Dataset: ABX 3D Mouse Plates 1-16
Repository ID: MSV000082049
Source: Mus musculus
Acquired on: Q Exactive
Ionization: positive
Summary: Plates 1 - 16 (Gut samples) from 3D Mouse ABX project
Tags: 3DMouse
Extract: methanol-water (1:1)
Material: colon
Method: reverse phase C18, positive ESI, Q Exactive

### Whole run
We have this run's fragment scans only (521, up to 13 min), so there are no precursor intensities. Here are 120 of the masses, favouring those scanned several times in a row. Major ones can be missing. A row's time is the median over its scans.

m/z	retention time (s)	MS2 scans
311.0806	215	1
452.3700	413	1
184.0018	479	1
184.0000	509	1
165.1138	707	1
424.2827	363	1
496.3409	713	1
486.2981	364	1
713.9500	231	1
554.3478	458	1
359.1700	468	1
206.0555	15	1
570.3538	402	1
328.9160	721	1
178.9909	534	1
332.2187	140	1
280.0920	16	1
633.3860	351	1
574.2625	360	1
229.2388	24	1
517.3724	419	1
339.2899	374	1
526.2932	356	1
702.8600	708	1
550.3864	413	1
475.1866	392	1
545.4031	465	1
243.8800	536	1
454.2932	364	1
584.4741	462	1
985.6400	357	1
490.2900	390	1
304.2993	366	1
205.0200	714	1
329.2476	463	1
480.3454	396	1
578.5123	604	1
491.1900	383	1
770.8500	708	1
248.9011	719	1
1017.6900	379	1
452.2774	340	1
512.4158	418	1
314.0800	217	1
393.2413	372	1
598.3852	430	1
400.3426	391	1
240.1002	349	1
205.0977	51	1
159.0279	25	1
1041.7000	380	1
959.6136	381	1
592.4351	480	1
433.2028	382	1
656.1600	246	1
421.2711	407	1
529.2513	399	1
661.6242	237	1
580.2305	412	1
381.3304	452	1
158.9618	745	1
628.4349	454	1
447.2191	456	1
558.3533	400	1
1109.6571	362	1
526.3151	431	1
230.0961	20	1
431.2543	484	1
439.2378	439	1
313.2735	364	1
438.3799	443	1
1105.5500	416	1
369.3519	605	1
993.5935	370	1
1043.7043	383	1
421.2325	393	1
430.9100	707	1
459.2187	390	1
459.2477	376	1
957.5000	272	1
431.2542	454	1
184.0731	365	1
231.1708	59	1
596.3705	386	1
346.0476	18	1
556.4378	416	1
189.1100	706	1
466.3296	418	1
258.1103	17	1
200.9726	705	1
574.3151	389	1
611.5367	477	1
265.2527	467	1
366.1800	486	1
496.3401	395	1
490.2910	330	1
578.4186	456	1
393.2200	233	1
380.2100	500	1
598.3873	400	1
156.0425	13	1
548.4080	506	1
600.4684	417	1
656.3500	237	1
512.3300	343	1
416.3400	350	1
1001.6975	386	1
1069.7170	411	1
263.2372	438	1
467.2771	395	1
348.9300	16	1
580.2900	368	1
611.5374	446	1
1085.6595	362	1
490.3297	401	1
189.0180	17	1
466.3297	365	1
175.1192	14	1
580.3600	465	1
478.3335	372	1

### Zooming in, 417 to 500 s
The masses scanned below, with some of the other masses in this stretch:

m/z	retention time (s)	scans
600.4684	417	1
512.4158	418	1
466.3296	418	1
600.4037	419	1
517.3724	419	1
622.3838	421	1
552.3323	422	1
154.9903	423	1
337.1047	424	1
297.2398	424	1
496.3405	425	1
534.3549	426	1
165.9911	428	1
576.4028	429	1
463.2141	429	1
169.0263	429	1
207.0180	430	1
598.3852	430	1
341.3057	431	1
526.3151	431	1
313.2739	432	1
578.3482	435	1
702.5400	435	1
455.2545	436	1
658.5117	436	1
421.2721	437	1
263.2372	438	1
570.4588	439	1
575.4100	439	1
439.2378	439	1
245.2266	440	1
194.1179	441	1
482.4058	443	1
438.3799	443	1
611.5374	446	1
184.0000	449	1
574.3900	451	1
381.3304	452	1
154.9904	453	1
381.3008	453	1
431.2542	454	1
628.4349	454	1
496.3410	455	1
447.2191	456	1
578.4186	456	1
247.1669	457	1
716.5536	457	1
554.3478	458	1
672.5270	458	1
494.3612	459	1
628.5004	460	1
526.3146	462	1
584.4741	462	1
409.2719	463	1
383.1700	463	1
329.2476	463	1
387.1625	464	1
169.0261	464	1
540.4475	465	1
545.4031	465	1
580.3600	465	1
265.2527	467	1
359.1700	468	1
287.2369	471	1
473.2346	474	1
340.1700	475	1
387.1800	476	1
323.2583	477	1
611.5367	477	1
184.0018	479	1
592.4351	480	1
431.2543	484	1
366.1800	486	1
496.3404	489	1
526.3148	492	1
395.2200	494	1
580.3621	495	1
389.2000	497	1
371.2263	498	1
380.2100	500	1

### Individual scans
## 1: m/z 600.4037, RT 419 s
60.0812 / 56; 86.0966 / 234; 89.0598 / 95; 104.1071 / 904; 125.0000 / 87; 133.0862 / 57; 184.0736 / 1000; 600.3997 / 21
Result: [M+H]+ of LPC 24:4, C32H58NO7P (rule-based lipid annotation). Double-bond position and branching are not determined.
Annotated peaks:
- 60.0812 C3H10N+
- 86.0966 C5H12N+
- 104.1071 C5H14NO+
- 125.0000 C2H6O4P+
- 184.0736 C5H15NO4P+
- 600.3997 C32H59NO7P+ precursor

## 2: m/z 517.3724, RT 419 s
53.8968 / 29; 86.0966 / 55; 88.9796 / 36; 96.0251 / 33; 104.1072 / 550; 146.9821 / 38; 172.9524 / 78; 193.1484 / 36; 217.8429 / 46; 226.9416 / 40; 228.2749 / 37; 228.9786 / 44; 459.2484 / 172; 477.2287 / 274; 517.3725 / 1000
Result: Composition C26H54NaO8+; not identified further. Another ion of the same compound would help confirm this.

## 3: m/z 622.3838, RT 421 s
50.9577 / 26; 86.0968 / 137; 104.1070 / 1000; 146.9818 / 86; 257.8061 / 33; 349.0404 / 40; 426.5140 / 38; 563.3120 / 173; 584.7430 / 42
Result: Elutes with scan 1, and the two masses fit one molecule, C32H58NO7P, as [M+H]+ there and [M+Na]+ here. Tentatively the lipid LPC 24:4 (C32H58NO7P, [M+Na]+). (p = 0.67).
Annotated peaks:
- 86.0968 C5H12N+
- 104.1070 C5H14NO+
- 146.9818 C2H5NaO4P+
- 563.3120 C29H49NaO7P+ (C3H9N lost)

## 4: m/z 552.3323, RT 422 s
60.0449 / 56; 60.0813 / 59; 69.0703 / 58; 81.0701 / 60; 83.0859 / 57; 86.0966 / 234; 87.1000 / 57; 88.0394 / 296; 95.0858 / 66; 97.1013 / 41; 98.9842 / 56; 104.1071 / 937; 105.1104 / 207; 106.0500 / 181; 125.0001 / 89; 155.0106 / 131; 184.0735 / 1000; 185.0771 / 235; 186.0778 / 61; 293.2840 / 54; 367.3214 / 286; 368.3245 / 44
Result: Tentatively the lipid LPS 20:1 (C26H50NO9P, [M+H]+). (p = 0.61).
Annotated peaks:
- 60.0449 C2H6NO+
- 60.0813 C3H10N+
- 69.0703 C5H9+
- 81.0701 C6H9+
- 83.0859 C6H11+
- 86.0966 C5H12N+
- 88.0394 C3H6NO2+
- 95.0858 C7H11+
- 97.1013 C7H13+
- 98.9842 H4O4P+
- 104.1071 C5H14NO+
- 106.0500 C3H8NO3+
- 125.0001 C2H6O4P+
- 155.0106 C3H8O5P+
- 184.0735 C5H15NO4P+
- 293.2840 C20H37O+
- 367.3214 C23H43O3+

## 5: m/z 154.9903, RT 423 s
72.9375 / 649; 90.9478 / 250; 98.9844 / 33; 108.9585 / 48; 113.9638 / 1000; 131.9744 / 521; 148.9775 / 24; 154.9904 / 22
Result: Likely inorganic or metal-containing ion. (p = 0.80)

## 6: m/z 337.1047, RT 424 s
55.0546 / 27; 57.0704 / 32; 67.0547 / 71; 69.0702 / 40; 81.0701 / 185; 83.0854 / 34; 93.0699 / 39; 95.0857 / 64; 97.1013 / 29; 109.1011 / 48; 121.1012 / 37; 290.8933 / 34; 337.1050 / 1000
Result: Likely formula C18H18O5 ([M+Na]+, ion C18H18NaO5+). (p = 0.74).
Annotated peaks:
- 55.0546 C4H7+
- 57.0704 C4H9+
- 67.0547 C5H7+
- 69.0702 C5H9+
- 81.0701 C6H9+
- 83.0854 C6H11+
- 93.0699 C7H9+
- 95.0857 C7H11+
- 97.1013 C7H13+
- 109.1011 C8H13+
- 121.1012 C9H13+
- 337.1050 C18H18NaO5+ precursor

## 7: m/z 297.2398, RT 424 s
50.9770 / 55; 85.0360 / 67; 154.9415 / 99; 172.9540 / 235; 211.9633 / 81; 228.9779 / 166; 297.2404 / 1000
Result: Likely inorganic or metal-containing ion. This scan alone may not settle the call. (p = 0.78)

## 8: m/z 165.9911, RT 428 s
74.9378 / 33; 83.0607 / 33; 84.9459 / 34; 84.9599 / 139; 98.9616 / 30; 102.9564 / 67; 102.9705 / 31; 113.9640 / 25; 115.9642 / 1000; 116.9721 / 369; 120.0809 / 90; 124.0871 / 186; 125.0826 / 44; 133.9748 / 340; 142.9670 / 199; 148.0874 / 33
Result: Likely inorganic or metal-containing ion. (p = 0.80)

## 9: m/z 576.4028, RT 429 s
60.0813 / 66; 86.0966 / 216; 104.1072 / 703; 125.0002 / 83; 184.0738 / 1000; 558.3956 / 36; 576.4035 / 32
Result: Level 3: LPC 22:2 | C30H58NO7P | [M+H]+. The chain is known only by its carbons and double bonds.
Annotated peaks:
- 60.0813 C3H10N+
- 86.0966 C5H12N+
- 104.1072 C5H14NO+
- 125.0002 C2H6O4P+
- 184.0738 C5H15NO4P+
- 576.4035 C30H59NO7P+ precursor

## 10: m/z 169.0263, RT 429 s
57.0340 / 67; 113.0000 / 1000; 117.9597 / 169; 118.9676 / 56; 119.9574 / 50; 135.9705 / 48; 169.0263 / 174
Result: Likely formula C4H9O5P ([M+H]+, ion C4H10O5P+). (p = 0.84). Class: Organic phosphoric acids and derivatives. This scan alone may not settle the call.
Annotated peaks:
- 57.0340 C3H5O+
- 113.0000 CH6O4P+ (C3H4O lost)
- 169.0263 C4H10O5P+ precursor
Chance of each structure for C4H9O5P [M+H]+:
- methyl oxiran-2-ylmethyl hydrogen phosphate, COP(=O)(O)OCC1CO1: 0.12
- COP1(=O)OCC(O)CO1: 0.03
- something else: 0.85

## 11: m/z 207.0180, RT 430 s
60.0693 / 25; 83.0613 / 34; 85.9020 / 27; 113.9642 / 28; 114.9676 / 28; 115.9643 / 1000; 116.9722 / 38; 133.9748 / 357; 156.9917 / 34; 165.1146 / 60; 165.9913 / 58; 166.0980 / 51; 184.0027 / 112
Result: Likely inorganic or metal-containing ion. This scan alone may not settle the call. (p = 0.76)

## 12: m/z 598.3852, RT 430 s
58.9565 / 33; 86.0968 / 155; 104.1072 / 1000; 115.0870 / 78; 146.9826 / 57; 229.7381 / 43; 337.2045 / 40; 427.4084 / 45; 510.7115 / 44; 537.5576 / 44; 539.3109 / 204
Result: Elutes with scan 9, and the two masses fit one molecule, C30H58NO7P, as [M+H]+ there and [M+Na]+ here. Probably PC O-22:2, C30H58NO7P, as [M+Na]+. (p = 0.86).
Annotated peaks:
- 86.0968 C5H12N+
- 104.1072 C5H14NO+
- 146.9826 C2H5NaO4P+
- 539.3109 C27H49NaO7P+ (C3H9N lost)

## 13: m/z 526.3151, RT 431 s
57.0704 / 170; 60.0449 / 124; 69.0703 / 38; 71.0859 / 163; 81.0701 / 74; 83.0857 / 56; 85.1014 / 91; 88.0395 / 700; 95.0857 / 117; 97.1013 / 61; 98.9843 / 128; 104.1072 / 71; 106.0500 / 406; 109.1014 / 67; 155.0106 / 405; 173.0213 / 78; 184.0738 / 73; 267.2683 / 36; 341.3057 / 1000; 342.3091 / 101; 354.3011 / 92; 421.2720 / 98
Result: Tentatively the lipid LPS 18:0 (C24H48NO9P, [M+H]+). (p = 0.69).
Annotated peaks:
- 57.0704 C4H9+
- 60.0449 C2H6NO+
- 71.0859 C5H11+
- 81.0701 C6H9+
- 83.0857 C6H11+
- 85.1014 C6H13+
- 88.0395 C3H6NO2+
- 95.0857 C7H11+
- 97.1013 C7H13+
- 98.9843 H4O4P+
- 104.1072 C5H14NO+
- 106.0500 C3H8NO3+
- 109.1014 C8H13+
- 155.0106 C3H8O5P+
- 173.0213 C3H10O6P+
- 184.0738 C5H15NO4P+
- 341.3057 C21H41O3+
- 354.3011 C21H40NO3+
- 421.2720 C21H42O6P+

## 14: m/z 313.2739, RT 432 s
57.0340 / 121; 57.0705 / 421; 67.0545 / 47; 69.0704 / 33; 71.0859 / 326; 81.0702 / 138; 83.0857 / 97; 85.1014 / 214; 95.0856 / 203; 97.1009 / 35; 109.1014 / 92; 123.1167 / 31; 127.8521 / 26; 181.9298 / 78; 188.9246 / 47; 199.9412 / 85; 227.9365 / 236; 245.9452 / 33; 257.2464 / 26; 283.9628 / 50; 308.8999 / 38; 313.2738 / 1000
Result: Probably MG 16:0, C19H38O4, as [M+H-H2O]+. (p = 0.81).
Annotated peaks:
- 57.0340 C3H5O+
- 57.0705 C4H9+
- 67.0545 C5H7+
- 69.0704 C5H9+
- 71.0859 C5H11+
- 81.0702 C6H9+
- 83.0857 C6H11+
- 85.1014 C6H13+
- 95.0856 C7H11+
- 97.1009 C7H13+
- 109.1014 C8H13+
- 123.1167 C9H15+
- 313.2738 C19H37O3+ precursor

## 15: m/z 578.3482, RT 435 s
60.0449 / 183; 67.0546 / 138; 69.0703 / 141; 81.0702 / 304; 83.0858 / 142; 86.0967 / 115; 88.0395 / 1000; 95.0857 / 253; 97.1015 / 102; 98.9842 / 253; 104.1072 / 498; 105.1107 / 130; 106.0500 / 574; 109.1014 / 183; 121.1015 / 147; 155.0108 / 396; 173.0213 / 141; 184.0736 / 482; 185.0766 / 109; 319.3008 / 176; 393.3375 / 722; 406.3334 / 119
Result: Tentatively the lipid LPS 22:2 (C28H52NO9P, [M+H]+). (p = 0.69).
Annotated peaks:
- 60.0449 C2H6NO+
- 67.0546 C5H7+
- 69.0703 C5H9+
- 81.0702 C6H9+
- 83.0858 C6H11+
- 86.0967 C5H12N+
- 88.0395 C3H6NO2+
- 95.0857 C7H11+
- 97.1015 C7H13+
- 98.9842 H4O4P+
- 104.1072 C5H14NO+
- 106.0500 C3H8NO3+
- 109.1014 C8H13+
- 121.1015 C9H13+
- 155.0108 C3H8O5P+
- 173.0213 C3H10O6P+
- 184.0736 C5H15NO4P+
- 319.3008 C22H39O+
- 393.3375 C25H45O3+
- 406.3334 C25H44NO3+

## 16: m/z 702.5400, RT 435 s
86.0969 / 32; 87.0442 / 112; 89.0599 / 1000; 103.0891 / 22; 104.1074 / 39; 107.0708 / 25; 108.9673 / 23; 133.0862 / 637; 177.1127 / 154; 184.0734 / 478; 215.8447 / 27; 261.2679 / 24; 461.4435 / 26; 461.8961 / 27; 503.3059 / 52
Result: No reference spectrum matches. Formula: undetermined. Low-mass fragments fit 133.0862 C6H13O3+, 89.0599 C4H9O2+, 87.0442 C4H7O2+.

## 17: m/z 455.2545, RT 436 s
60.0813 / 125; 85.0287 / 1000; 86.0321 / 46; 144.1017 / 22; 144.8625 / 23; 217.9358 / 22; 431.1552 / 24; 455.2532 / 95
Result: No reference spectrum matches. Tentative formulas, best first: C26H35N2O5+, score 0.55. Under C26H35N2O5+: fragments: 85.0287 C4H5O2+, 60.0813 C3H10N+.

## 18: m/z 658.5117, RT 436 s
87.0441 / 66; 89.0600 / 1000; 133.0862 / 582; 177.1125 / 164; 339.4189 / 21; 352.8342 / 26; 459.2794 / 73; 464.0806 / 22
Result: Likely formula C33H68O11 ([M+NH4]+, ion C33H72NO11+). (p = 0.78). Class: Organooxygen compounds.
Annotated peaks:
- 87.0441 C4H7O2+
- 89.0600 C4H9O2+
- 133.0862 C6H13O3+
- 177.1125 C8H17O4+
- 459.2794 C20H43O11+
Chance of each structure for C33H68O11 [M+NH4]+:
- C13-Alcohol-10-ethoxylate, CCCCCCCCCCCCCOCCOCCOCCOCCOCCOCCOCCOCCOCCOCCO: 0.23
- CCCCCCCCCCCC(C)OCCOCCOCCOCCOCCOCCOCCOCCOCCOCCO: 0.20
- CC(C)CCCCCCCCCCOCCOCCOCCOCCOCCOCCOCCOCCOCCOCCO: 0.05
- something else: 0.52

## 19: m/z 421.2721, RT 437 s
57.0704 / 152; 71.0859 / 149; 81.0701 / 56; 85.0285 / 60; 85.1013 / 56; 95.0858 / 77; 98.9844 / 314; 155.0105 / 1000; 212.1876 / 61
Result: Best ion formula, uncertain: C21H42O6P+. (p = 0.74).
Annotated peaks:
- 57.0704 C4H9+
- 71.0859 C5H11+
- 81.0701 C6H9+
- 85.0285 C4H5O2+
- 85.1013 C6H13+
- 95.0858 C7H11+
- 98.9844 H4O4P+
- 155.0105 C3H8O5P+
Chance of each structure for C21H41O6P [M+H]+:
- CPA(18:0/0:0), CCCCCCCCCCCCCCCCCC(=O)OCC1COP(=O)(O)O1: 0.41
- something else: 0.59

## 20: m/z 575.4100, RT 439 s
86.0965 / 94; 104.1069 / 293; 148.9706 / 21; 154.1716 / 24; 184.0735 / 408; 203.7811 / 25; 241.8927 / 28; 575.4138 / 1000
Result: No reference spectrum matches. Formula: undetermined. Low-mass fragments fit 104.1069 C5H14NO+, 86.0965 C5H12N+.

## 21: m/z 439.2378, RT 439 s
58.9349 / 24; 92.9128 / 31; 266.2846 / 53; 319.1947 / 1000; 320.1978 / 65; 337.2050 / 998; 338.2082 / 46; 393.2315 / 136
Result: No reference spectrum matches. Tentative formulas, best first: C21H35N4O4S+, score 0.51. Top candidate: [M+H]+ of C21H34N4O4S. Under C21H35N4O4S+: assigned product ions: 393.2315 C20H33N4O2S+, 337.2050 C17H29N4OS+. Neutral losses: CH2O2 to 393.2315.

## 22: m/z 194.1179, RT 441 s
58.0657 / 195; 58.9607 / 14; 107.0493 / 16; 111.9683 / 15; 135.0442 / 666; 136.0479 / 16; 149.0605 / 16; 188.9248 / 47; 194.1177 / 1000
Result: [M]+ of C11H16NO2; best candidate, uncertain: (4-carboxyphenyl)methyl-trimethylazanium, C[N+](C)(C)Cc1ccc(C(=O)O)cc1. (p = 0.58).
Annotated peaks:
- 58.0657 C3H8N+
- 135.0442 C8H7O2+ (C3H9N lost)
- 194.1177 C11H16NO2+ precursor
Chance of each structure for C11H16NO2 [M]+:
- (4-carboxyphenyl)methyl-trimethylazanium, C[N+](C)(C)Cc1ccc(C(=O)O)cc1: 0.58
- (3-carboxyphenyl)methyl-trimethylazanium, C[N+](C)(C)Cc1cccc(C(=O)O)c1: 0.06
- something else: 0.36

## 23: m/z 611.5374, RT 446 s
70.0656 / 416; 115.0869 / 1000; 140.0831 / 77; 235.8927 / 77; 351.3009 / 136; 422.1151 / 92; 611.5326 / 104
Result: Best ion formula, uncertain: C36H71N2O5+. (p = 0.69).
Annotated peaks:
- 70.0656 C4H8N+
- 115.0869 C5H11N2O+
- 351.3009 C21H39N2O2+
- 611.5326 C36H71N2O5+ precursor

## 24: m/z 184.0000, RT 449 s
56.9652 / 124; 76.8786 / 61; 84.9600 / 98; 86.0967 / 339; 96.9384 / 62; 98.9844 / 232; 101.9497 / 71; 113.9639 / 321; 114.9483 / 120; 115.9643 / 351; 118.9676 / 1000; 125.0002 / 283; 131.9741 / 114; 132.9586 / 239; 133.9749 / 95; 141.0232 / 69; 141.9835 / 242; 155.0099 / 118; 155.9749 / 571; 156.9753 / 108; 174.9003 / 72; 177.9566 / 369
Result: Likely inorganic or metal-containing ion. (p = 0.80)

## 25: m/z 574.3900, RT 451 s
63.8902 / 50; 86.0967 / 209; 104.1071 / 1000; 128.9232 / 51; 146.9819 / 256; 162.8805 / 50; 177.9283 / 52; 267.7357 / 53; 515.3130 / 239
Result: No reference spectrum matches. Tentative formulas, best first: C37H52NO4+, score 0.14. Low-mass fragments fit 104.1071 C5H14NO+, 86.0967 C5H12N+.

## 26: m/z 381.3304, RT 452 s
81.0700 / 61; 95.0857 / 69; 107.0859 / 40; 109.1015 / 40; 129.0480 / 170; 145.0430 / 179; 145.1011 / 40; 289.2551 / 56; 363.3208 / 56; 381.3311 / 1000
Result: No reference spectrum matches. Formula: undetermined. Neutral losses: H2O to 363.3208. Low-mass fragments fit 145.1011 C11H13+, 109.1015 C8H13+, 107.0859 C8H11+, 95.0857 C7H11+, 81.0700 C6H9+.

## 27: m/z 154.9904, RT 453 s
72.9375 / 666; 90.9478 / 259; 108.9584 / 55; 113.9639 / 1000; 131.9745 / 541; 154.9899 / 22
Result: Likely inorganic or metal-containing ion. (p = 0.80)

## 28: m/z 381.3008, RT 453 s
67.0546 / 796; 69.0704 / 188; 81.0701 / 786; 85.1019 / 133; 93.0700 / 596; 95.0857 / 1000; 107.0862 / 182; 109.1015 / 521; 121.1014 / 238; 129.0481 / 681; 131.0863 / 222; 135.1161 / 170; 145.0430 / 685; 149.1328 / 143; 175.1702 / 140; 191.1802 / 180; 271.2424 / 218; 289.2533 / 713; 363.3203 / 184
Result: Likely formula C23H40O4 ([M+H]+, ion C23H41O4+). (p = 0.81).
Annotated peaks:
- 67.0546 C5H7+
- 69.0704 C5H9+
- 81.0701 C6H9+
- 85.1019 C6H13+
- 93.0700 C7H9+
- 95.0857 C7H11+
- 107.0862 C8H11+
- 109.1015 C8H13+
- 121.1014 C9H13+
- 131.0863 C10H11+
- 135.1161 C10H15+
- 149.1328 C11H17+
- 175.1702 C10H23O2+
- 191.1802 C14H23+
- 271.2424 C20H31+
- 289.2533 C20H33O+ (C3H8O3 lost)

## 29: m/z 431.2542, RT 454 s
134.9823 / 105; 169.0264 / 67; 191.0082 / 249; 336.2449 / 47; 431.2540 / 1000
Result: Best ion formula, uncertain: C24H35N2O5+. This scan alone may not settle the call. (p = 0.88)

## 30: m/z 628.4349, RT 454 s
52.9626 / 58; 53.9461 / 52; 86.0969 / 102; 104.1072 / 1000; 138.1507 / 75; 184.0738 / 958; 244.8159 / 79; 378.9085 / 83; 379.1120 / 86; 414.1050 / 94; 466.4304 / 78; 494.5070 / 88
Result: Tentatively the lipid LPC 26:4 (C34H62NO7P, [M+H]+). This scan alone may not settle the call. (p = 0.56).
Annotated peaks:
- 86.0969 C5H12N+
- 104.1072 C5H14NO+
- 184.0738 C5H15NO4P+

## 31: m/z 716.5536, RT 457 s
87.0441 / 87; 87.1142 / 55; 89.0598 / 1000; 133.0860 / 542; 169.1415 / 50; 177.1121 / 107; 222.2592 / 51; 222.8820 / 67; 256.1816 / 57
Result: Likely formula C36H74O12 ([M+NH4]+, ion C36H78NO12+). (p = 0.74). Class: Organooxygen compounds.
Annotated peaks:
- 87.0441 C4H7O2+
- 89.0598 C4H9O2+
- 133.0860 C6H13O3+
- 177.1121 C8H17O4+
Chance of each structure for C36H74O12 [M+NH4]+:
- CCCCCCCCCCCCCCOCCOCCOCCOCCOCCOCCOCCOCCOCCOCCOCCO: 0.46
- something else: 0.54

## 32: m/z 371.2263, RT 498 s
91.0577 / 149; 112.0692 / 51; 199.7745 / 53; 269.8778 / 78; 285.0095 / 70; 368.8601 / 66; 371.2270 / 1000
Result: Likely siloxane background ion. This scan alone may not settle the call. (p = 0.93)

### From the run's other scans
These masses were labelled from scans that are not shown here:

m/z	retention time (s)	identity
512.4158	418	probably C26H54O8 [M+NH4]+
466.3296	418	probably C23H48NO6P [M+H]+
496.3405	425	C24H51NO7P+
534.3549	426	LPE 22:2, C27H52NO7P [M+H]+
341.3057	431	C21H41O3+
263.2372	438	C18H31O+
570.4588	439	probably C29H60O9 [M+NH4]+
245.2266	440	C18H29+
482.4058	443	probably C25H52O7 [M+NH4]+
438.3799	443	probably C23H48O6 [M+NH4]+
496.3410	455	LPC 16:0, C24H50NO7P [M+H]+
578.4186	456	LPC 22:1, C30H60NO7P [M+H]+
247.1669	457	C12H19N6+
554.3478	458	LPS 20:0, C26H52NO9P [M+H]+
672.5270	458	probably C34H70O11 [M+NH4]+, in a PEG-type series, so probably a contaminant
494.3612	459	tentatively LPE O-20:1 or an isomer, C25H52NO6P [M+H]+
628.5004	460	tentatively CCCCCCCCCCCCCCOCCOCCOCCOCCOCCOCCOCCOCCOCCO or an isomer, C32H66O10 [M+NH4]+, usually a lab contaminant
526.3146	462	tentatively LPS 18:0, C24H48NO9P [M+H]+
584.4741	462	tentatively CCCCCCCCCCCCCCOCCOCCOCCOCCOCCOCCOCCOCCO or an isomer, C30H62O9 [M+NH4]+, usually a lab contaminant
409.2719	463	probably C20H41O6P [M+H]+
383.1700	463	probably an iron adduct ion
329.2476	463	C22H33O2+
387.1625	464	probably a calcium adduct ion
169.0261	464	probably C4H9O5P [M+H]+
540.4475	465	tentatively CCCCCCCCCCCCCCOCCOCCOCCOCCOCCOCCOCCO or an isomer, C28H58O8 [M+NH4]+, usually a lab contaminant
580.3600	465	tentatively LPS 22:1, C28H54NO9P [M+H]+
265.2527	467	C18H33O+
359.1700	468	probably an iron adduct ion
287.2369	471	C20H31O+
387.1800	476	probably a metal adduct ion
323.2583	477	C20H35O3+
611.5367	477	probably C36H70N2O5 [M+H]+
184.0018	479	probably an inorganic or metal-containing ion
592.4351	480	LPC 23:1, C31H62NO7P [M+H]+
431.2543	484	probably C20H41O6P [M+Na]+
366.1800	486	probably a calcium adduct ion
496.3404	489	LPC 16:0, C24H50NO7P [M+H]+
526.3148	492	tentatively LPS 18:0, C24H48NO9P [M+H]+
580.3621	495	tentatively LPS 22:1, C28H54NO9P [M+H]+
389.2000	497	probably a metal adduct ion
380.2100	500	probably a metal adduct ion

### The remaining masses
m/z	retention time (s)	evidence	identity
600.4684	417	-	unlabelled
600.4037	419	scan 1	LPC 24:4, C32H58NO7P [M+H]+
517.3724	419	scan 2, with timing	probably [M+Na]+ of the molecule that gives 512.4158 (C26H54O8)
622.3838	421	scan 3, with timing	probably [M+Na]+ of the molecule that gives 600.4037 (LPC 24:4)
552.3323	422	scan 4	tentatively LPS 20:1, C26H50NO9P [M+H]+
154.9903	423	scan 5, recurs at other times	probably an inorganic or metal-containing ion (perhaps background, or a peak's tail)
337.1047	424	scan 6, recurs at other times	probably C18H18O5 [M+Na]+ (perhaps background, or a peak's tail)
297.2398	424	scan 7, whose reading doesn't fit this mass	unlabelled
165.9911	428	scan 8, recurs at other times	probably an inorganic or metal-containing ion (perhaps background, or a peak's tail)
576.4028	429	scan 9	LPC 22:2, C30H58NO7P [M+H]+
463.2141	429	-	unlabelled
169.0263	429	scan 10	probably C4H9O5P [M+H]+
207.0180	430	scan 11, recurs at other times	probably an inorganic or metal-containing ion (perhaps background, or a peak's tail)
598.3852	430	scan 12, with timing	probably [M+Na]+ of the molecule that gives 576.4028 (LPC 22:2)
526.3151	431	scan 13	tentatively LPS 18:0, C24H48NO9P [M+H]+
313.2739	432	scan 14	likely MG 16:0, C19H38O4 [M+H-H2O]+
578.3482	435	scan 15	tentatively LPS 22:2, C28H52NO9P [M+H]+
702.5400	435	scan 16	unlabelled
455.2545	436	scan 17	unlabelled
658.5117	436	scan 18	probably C33H68O11 [M+NH4]+
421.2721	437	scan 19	tentatively C21H42O6P+
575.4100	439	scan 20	unlabelled
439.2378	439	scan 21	unlabelled
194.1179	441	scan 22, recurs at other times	tentatively (4-carboxyphenyl)methyl-trimethylazanium, C11H16NO2 [M]+, usually a lab contaminant (perhaps background, or a peak's tail)
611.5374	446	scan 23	tentatively C36H71N2O5+
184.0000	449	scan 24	probably an inorganic or metal-containing ion
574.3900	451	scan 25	unlabelled
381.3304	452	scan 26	unlabelled
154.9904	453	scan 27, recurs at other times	probably an inorganic or metal-containing ion (perhaps background, or a peak's tail)
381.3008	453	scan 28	probably C23H40O4 [M+H]+
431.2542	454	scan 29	tentatively C24H35N2O5+
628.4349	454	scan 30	tentatively LPC 26:4, C34H62NO7P [M+H]+
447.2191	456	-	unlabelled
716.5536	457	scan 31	probably C36H74O12 [M+NH4]+, in a PEG-type series, so probably a contaminant
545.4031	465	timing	probably [M+Na]+ of the molecule that gives 540.4475 (tentatively CCCCCCCCCCCCCCOCCOCCOCCOCCOCCOCCOCCO or an isomer), usually a lab contaminant
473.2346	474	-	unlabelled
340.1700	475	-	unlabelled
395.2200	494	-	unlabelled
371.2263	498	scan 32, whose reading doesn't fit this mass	unlabelled

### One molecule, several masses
- At 418 s, 2 masses probably come from one molecule, C26H54O8: 512.4158 [M+NH4]+ and 517.3724 [M+Na]+.
- At 419 s, 2 masses probably come from one molecule, LPC 24:4 (C32H58NO7P): 600.4037 [M+H]+ and 622.3838 [M+Na]+.
- At 429 s, 2 masses probably come from one molecule, LPC 22:2 (C30H58NO7P): 576.4028 [M+H]+ and 598.3852 [M+Na]+.
- At 465 s, 2 masses probably come from one molecule, tentatively CCCCCCCCCCCCCCOCCOCCOCCOCCOCCOCCOCCO or an isomer (C28H58O8), usually a lab contaminant: 540.4475 [M+NH4]+ and 545.4031 [M+Na]+.